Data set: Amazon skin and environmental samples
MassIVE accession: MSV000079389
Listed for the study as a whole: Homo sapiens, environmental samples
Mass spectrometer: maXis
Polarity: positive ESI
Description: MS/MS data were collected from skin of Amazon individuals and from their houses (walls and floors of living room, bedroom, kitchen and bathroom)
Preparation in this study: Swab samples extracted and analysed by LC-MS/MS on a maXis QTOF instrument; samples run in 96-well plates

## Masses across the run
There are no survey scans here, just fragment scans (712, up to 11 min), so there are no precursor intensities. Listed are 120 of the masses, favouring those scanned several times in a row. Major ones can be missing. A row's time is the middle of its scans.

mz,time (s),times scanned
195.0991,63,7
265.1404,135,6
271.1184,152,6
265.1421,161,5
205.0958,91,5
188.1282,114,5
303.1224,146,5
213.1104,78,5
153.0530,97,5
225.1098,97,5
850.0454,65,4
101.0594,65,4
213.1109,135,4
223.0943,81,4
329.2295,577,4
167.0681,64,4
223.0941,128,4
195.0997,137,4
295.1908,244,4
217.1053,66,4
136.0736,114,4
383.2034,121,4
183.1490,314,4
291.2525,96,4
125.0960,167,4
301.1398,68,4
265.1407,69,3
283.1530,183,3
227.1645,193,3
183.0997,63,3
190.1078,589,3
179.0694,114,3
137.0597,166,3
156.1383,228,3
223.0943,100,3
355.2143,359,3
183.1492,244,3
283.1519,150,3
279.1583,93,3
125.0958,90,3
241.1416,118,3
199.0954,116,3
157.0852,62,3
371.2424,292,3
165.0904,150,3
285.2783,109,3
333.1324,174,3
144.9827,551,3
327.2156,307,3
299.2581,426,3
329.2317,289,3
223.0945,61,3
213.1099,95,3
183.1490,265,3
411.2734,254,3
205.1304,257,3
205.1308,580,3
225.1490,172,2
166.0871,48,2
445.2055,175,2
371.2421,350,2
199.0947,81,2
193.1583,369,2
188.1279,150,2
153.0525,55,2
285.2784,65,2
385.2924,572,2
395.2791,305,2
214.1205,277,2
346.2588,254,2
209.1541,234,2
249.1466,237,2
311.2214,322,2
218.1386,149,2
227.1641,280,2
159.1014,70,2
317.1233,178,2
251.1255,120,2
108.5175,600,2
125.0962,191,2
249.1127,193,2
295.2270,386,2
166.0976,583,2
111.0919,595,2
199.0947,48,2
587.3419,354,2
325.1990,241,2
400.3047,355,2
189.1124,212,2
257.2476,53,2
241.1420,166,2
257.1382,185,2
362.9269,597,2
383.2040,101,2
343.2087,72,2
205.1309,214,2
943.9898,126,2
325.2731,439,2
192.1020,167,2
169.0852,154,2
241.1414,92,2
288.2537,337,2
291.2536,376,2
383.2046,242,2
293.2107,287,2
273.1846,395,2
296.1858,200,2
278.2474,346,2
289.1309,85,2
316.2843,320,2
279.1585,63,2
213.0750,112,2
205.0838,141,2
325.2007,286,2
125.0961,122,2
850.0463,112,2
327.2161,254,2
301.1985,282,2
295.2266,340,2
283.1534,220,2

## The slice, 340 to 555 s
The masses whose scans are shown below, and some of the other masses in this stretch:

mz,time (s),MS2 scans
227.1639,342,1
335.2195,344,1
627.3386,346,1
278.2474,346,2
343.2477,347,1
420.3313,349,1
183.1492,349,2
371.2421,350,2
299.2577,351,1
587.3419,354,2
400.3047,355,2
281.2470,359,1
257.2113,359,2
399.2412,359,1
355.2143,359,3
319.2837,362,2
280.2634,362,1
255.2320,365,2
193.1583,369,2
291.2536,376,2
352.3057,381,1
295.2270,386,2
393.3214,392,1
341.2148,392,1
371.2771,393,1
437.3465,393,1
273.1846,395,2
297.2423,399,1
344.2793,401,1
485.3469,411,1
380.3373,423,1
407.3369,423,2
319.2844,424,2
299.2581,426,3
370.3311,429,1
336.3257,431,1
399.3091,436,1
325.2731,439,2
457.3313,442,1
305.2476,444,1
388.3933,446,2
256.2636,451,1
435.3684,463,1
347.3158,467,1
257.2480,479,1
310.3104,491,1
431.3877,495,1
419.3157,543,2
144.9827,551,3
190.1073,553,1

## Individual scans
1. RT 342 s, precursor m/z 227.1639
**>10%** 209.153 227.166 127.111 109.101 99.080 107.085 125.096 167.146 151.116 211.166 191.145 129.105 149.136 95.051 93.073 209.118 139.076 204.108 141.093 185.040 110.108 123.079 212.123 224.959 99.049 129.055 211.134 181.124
Composition C13H23O3+; not identified further.

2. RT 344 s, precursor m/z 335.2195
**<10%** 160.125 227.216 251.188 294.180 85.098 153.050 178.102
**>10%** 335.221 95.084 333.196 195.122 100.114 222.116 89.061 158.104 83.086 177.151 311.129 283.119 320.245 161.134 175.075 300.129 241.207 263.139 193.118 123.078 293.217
Tentative composition C18H32NaO4+. This scan alone may not settle the call.

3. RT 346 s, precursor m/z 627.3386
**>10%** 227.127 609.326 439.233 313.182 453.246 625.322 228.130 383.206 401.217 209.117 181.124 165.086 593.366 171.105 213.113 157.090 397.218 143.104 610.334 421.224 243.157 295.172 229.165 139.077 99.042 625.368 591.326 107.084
Tentative composition C32H51O12+.
Fragment ions:
  209.117 C12H17O3+
  213.113 C11H17O4+
  227.127 C12H19O4+
  313.182 C20H25O3+
  383.206 C20H31O7+
  401.217 C20H33O8+
  421.224 C23H33O7+
  439.233 C23H35O8+
  453.246 C24H37O8+
  609.326 C32H49O11+ (loss of H2O)
  610.334 C32H50O11+•

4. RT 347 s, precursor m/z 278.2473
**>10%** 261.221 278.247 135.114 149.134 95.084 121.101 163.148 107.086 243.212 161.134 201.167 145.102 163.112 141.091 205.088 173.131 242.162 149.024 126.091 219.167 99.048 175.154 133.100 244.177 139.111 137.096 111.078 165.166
Ion C18H32NO+, likely [M+H]+ of C18H31NO; structure open.

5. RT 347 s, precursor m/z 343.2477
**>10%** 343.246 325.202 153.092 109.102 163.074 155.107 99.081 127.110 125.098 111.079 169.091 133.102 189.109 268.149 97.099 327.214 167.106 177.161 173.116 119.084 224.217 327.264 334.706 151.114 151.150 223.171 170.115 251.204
Tentative composition C19H35O5+. This scan alone may not settle the call.

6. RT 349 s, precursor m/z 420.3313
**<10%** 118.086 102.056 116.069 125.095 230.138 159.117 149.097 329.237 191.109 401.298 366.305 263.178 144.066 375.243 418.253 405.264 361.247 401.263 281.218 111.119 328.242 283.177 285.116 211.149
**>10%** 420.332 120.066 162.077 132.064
Small ions: 159.117 C12H15+, 149.097 C10H13O+, 144.066 C6H10NO3+, 120.066 C4H10NO3+, 118.086 C5H12NO2+, 102.056 C4H8NO2+.

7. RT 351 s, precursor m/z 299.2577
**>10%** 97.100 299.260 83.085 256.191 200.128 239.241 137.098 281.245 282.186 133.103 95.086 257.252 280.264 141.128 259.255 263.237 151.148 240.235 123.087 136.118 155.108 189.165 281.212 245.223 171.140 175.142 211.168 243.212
Composition C18H35O3+; not identified further. Some main peaks are unassigned, so the spectrum may be mixed.

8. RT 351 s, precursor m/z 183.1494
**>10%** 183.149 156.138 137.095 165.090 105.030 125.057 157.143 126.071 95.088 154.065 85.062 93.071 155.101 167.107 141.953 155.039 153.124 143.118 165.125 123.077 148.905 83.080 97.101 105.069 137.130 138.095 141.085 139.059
Ion C10H19N2O+, likely [M+H]+ of C10H18N2O; structure open. Some main peaks are unassigned, so the spectrum may be mixed.

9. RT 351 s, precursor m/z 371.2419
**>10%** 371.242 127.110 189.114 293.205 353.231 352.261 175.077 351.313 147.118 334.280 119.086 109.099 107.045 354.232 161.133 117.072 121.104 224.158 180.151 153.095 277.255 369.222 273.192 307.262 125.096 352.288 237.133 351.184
Tentative composition C20H35O6+. This scan alone may not settle the call. Some main peaks are unassigned, so the spectrum may be mixed.

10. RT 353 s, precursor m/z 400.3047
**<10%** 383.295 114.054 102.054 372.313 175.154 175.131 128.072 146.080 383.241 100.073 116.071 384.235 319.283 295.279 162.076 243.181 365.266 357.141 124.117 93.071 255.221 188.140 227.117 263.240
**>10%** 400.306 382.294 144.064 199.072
Tentative composition C22H42NO5+. This scan alone may not settle the call.

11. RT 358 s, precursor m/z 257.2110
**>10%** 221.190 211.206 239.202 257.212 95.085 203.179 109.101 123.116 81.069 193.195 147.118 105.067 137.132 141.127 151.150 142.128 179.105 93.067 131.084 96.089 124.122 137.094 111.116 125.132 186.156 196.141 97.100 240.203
Composition C15H29O3+; not identified further.
Fragment ions:
  81.069 C6H9+
  95.085 C7H11+
  109.101 C8H13+
  111.116 C8H15+
  123.116 C9H15+
  125.132 C9H17+
  137.132 C10H17+
  141.127 C9H17O+
  193.195 C14H25+ (loss of CH2O2 + H2O)
  203.179 C15H23+ (loss of 3 H2O)
  211.206 C14H27O+ (loss of CH2O2)
  221.190 C15H25O+ (loss of 2 H2O)
  257.212 C15H29O3+ (precursor)

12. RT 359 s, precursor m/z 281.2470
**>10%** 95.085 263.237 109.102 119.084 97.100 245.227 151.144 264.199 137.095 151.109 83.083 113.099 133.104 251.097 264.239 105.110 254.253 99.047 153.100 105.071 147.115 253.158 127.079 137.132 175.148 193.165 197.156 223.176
Composition C18H33O2+; not identified further.

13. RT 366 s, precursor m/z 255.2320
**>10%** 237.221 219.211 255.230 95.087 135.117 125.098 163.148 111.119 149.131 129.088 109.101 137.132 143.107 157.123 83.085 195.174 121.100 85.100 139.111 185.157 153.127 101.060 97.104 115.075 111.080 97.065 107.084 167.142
Composition C16H31O2+; not identified further.
Fragment ions:
  83.085 C6H11+
  97.065 C6H9O+
  101.060 C5H9O2+
  109.101 C8H13+
  111.080 C7H11O+
  115.075 C6H11O2+
  135.117 C10H15+
  137.132 C10H17+
  139.111 C9H15O+
  143.107 C8H15O2+
  153.127 C10H17O+
  157.123 C9H17O2+ (loss of C7H14)
  167.142 C11H19O+ (loss of C5H12O)
  195.174 C13H23O+ (loss of C3H8O)
  219.211 C16H27+ (loss of 2 H2O)
  237.221 C16H29O+ (loss of H2O)
  255.230 C16H31O2+ (precursor)

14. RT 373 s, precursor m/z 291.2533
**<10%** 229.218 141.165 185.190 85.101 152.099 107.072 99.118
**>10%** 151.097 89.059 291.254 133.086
Ion C16H35O4+, likely [M+H]+ of C16H34O4; structure open. Class: Organooxygen compounds.
Fragment ions:
  85.101 C6H13+
  99.118 C7H15+
  141.165 C10H21+
  151.097 C6H15O4+
  185.190 C12H25O+
  291.254 C16H35O4+ (precursor)

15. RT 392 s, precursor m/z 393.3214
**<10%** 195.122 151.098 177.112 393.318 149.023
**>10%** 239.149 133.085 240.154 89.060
Ion C21H45O6+, likely [M+H]+ of C21H44O6; structure open. Class: Organooxygen compounds.
Chance of each structure for C21H44O6 [M+H]+:
  2-[2-[2-[2-(2-undecoxyethoxy)ethoxy]ethoxy]ethoxy]ethanol, CCCCCCCCCCCOCCOCCOCCOCCOCCO 0.18
  CCCCCCCCCC(C)OCCOCCOCCOCCOCCO 0.12
  something else 0.70
Fragment ions:
  195.122 C8H19O5+
  239.149 C10H23O6+
  393.318 C21H45O6+ (precursor)

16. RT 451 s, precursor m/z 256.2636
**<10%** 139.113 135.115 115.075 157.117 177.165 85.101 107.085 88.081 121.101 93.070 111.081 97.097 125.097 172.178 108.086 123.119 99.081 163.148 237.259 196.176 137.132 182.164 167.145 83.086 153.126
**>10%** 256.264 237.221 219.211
Tentative composition C16H34NO+. This scan alone may not settle the call.

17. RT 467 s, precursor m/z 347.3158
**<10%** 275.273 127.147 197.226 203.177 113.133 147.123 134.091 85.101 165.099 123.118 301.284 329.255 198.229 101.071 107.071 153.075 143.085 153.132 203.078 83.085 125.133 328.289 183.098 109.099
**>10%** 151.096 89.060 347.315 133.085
Ion C20H43O4+, likely [M+H]+ of C20H42O4; structure open.
Chance of each structure for C20H42O4 [M+H]+:
  2-[2-(2-tetradecoxyethoxy)ethoxy]ethanol, CCCCCCCCCCCCCCOCCOCCOCCO 0.38
  1-[2-[2-(2-hexoxyethoxy)ethoxy]ethoxy]octane, CCCCCCCCOCCOCCOCCOCCCCCC 0.04
  2-[2-(2-tetradecan-7-yloxyethoxy)ethoxy]ethanol, CCCCCCCC(CCCCCC)OCCOCCOCCO 0.03
  something else 0.55
Fragment ions:
  83.085 C6H11+
  85.101 C6H13+
  113.133 C8H17+
  123.118 C9H15+
  125.133 C9H17+
  151.096 C6H15O4+
  197.226 C14H29+
  275.273 C20H35+
  347.315 C20H43O4+ (precursor)

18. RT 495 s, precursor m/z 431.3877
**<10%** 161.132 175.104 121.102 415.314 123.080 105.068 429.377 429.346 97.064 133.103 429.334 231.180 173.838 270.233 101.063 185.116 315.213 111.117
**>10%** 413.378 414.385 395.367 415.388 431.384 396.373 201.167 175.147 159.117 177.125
Composition C29H51O2+; not identified further.
Fragment ions:
  97.064 C6H9O+
  111.117 C8H15+
  121.102 C9H13+
  123.080 C8H11O+
  159.117 C12H15+
  161.132 C12H17+
  175.147 C13H19+
  395.367 C29H47+ (loss of 2 H2O)
  396.373 C29H48+•
  413.378 C29H49O+ (loss of H2O)
  414.385 C29H50O+•
  431.384 C29H51O2+ (precursor)

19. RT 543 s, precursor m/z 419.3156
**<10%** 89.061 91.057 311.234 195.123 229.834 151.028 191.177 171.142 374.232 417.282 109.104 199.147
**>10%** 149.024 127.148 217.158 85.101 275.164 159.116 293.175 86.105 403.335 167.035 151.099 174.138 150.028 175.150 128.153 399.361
Composition C26H43O4+; not identified further. Class: Benzene and substituted derivatives.
Chance of each structure for C26H42O4 [M+H]+:
  Diisononyl phthalate, CC(C)CCCCCCOC(=O)c1ccccc1C(=O)OCCCCCCC(C)C 0.09
  Octyl decyl phthalate, CCCCCCCCCCOC(=O)c1ccccc1C(=O)OCCCCCCCC 0.05
  something else 0.86
Fragment ions:
  85.101 C6H13+
  127.148 C9H19+
  149.024 C8H5O3+
  167.035 C8H7O4+
  199.147 C15H19+
  217.158 C15H21O+
  275.164 C17H23O3+
  293.175 C17H25O4+

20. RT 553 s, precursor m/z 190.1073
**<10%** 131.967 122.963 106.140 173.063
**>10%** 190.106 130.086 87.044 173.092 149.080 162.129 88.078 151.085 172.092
Composition C8H16NO4+; not identified further.
Fragment ions:
  87.044 C4H7O2+
  130.086 C6H12NO2+ (loss of C2H4O2)
  149.080 C6H13O4+ (loss of C2H3N)
  190.106 C8H16NO4+ (precursor)

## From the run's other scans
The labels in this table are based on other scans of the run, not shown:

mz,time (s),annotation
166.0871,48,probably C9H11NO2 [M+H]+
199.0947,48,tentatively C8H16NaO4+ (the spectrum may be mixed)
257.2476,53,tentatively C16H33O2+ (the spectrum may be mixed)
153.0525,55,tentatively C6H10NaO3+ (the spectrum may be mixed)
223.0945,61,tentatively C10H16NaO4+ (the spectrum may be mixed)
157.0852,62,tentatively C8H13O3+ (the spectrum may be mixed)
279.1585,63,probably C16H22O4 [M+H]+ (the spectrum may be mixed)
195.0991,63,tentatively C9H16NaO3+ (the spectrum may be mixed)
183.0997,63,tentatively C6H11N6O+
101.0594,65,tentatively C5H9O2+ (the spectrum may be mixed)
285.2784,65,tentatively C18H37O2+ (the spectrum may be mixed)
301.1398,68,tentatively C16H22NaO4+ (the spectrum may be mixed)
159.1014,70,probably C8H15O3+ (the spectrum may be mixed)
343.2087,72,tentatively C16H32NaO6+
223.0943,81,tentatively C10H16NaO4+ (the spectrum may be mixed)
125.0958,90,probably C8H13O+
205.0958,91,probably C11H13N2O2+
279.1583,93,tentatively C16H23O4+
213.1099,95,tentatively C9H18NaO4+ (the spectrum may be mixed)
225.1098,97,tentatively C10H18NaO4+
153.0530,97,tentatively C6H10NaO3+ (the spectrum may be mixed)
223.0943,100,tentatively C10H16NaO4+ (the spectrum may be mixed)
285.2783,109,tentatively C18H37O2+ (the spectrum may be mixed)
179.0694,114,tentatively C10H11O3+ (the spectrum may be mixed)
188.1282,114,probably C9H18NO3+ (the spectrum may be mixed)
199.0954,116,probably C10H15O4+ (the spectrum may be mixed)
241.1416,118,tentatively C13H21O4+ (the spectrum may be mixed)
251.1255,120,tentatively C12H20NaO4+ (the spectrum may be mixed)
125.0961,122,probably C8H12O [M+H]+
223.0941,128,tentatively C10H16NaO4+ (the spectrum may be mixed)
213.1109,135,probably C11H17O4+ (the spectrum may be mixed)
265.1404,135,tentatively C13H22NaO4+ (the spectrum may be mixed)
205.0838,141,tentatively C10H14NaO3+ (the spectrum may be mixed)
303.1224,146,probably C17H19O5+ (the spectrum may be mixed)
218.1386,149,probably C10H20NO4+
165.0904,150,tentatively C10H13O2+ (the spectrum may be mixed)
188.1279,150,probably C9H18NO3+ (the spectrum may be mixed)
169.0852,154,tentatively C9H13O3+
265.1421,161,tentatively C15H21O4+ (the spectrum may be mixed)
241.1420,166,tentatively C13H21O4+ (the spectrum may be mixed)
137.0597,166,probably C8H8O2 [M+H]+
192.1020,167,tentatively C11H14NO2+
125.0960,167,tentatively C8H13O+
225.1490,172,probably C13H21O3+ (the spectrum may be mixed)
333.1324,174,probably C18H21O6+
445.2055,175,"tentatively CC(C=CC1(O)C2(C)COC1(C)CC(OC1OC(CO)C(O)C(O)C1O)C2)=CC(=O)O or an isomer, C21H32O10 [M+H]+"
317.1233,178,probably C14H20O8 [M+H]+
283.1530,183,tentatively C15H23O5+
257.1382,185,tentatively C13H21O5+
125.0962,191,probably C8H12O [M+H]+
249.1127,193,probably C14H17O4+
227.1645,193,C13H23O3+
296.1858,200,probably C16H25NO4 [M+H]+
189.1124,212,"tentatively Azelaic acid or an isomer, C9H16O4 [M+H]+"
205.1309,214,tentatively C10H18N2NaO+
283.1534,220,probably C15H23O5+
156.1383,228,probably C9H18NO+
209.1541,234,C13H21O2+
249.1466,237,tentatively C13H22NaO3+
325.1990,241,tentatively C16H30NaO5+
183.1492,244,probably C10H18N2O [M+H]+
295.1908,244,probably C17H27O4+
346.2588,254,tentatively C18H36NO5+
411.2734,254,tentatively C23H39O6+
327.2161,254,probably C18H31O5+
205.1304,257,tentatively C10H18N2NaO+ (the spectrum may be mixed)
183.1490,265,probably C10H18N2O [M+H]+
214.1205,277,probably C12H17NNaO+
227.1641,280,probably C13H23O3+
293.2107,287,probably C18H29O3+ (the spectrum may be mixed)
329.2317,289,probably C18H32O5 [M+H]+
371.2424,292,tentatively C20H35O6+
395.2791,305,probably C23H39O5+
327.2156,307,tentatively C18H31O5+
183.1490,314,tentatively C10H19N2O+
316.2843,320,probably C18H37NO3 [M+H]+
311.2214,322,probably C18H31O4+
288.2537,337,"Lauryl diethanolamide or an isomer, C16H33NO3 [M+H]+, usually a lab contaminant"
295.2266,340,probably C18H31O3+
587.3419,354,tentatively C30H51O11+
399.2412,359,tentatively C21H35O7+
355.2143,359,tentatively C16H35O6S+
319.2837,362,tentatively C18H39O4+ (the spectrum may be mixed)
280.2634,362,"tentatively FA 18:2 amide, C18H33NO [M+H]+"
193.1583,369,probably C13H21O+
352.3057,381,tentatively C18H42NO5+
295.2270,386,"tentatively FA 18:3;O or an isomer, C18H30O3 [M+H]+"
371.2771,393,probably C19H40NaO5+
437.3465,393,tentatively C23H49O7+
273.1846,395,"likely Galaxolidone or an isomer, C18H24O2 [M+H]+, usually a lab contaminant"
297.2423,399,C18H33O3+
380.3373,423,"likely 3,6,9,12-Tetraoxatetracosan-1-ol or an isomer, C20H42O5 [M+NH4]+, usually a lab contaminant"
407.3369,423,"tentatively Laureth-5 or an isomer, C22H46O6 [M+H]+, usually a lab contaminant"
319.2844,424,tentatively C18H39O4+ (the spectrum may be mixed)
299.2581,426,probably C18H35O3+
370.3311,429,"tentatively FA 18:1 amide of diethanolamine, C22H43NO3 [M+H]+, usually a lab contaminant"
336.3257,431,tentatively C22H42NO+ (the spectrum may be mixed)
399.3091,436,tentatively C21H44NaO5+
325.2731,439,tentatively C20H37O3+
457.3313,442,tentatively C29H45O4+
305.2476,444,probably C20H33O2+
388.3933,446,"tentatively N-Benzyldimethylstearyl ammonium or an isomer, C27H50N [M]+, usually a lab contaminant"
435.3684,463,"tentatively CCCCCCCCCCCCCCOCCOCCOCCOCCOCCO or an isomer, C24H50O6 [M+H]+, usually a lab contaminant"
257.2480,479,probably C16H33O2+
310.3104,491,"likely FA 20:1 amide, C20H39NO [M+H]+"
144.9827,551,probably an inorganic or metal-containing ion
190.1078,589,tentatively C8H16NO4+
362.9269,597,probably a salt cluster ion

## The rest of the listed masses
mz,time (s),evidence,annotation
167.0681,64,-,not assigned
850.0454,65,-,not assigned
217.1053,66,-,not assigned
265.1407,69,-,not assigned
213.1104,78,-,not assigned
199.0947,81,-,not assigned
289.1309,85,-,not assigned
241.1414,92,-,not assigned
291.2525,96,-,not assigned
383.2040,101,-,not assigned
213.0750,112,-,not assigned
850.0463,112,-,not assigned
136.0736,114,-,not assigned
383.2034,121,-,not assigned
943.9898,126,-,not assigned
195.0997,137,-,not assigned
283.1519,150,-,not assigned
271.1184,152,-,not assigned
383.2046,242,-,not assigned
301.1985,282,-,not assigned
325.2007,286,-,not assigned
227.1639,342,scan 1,probably C13H23O3+
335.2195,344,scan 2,tentatively C18H32NaO4+
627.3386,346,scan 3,tentatively C32H51O12+
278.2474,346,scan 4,probably C18H31NO [M+H]+
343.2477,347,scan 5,tentatively C19H35O5+
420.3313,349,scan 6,not assigned
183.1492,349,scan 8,probably C10H18N2O [M+H]+ (the spectrum may be mixed)
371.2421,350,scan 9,tentatively C20H35O6+ (the spectrum may be mixed)
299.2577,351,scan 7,probably C18H35O3+ (the spectrum may be mixed)
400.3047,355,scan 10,tentatively C22H42NO5+
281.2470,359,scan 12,probably C18H33O2+
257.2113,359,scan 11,C15H29O3+
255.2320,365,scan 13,C16H31O2+
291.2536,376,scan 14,probably C16H34O4 [M+H]+
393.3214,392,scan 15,probably C21H44O6 [M+H]+
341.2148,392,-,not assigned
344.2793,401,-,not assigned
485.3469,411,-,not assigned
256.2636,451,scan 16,tentatively C16H34NO+
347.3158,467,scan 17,probably C20H42O4 [M+H]+
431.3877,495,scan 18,C29H51O2+
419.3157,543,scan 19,C26H43O4+
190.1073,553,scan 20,C8H16NO4+
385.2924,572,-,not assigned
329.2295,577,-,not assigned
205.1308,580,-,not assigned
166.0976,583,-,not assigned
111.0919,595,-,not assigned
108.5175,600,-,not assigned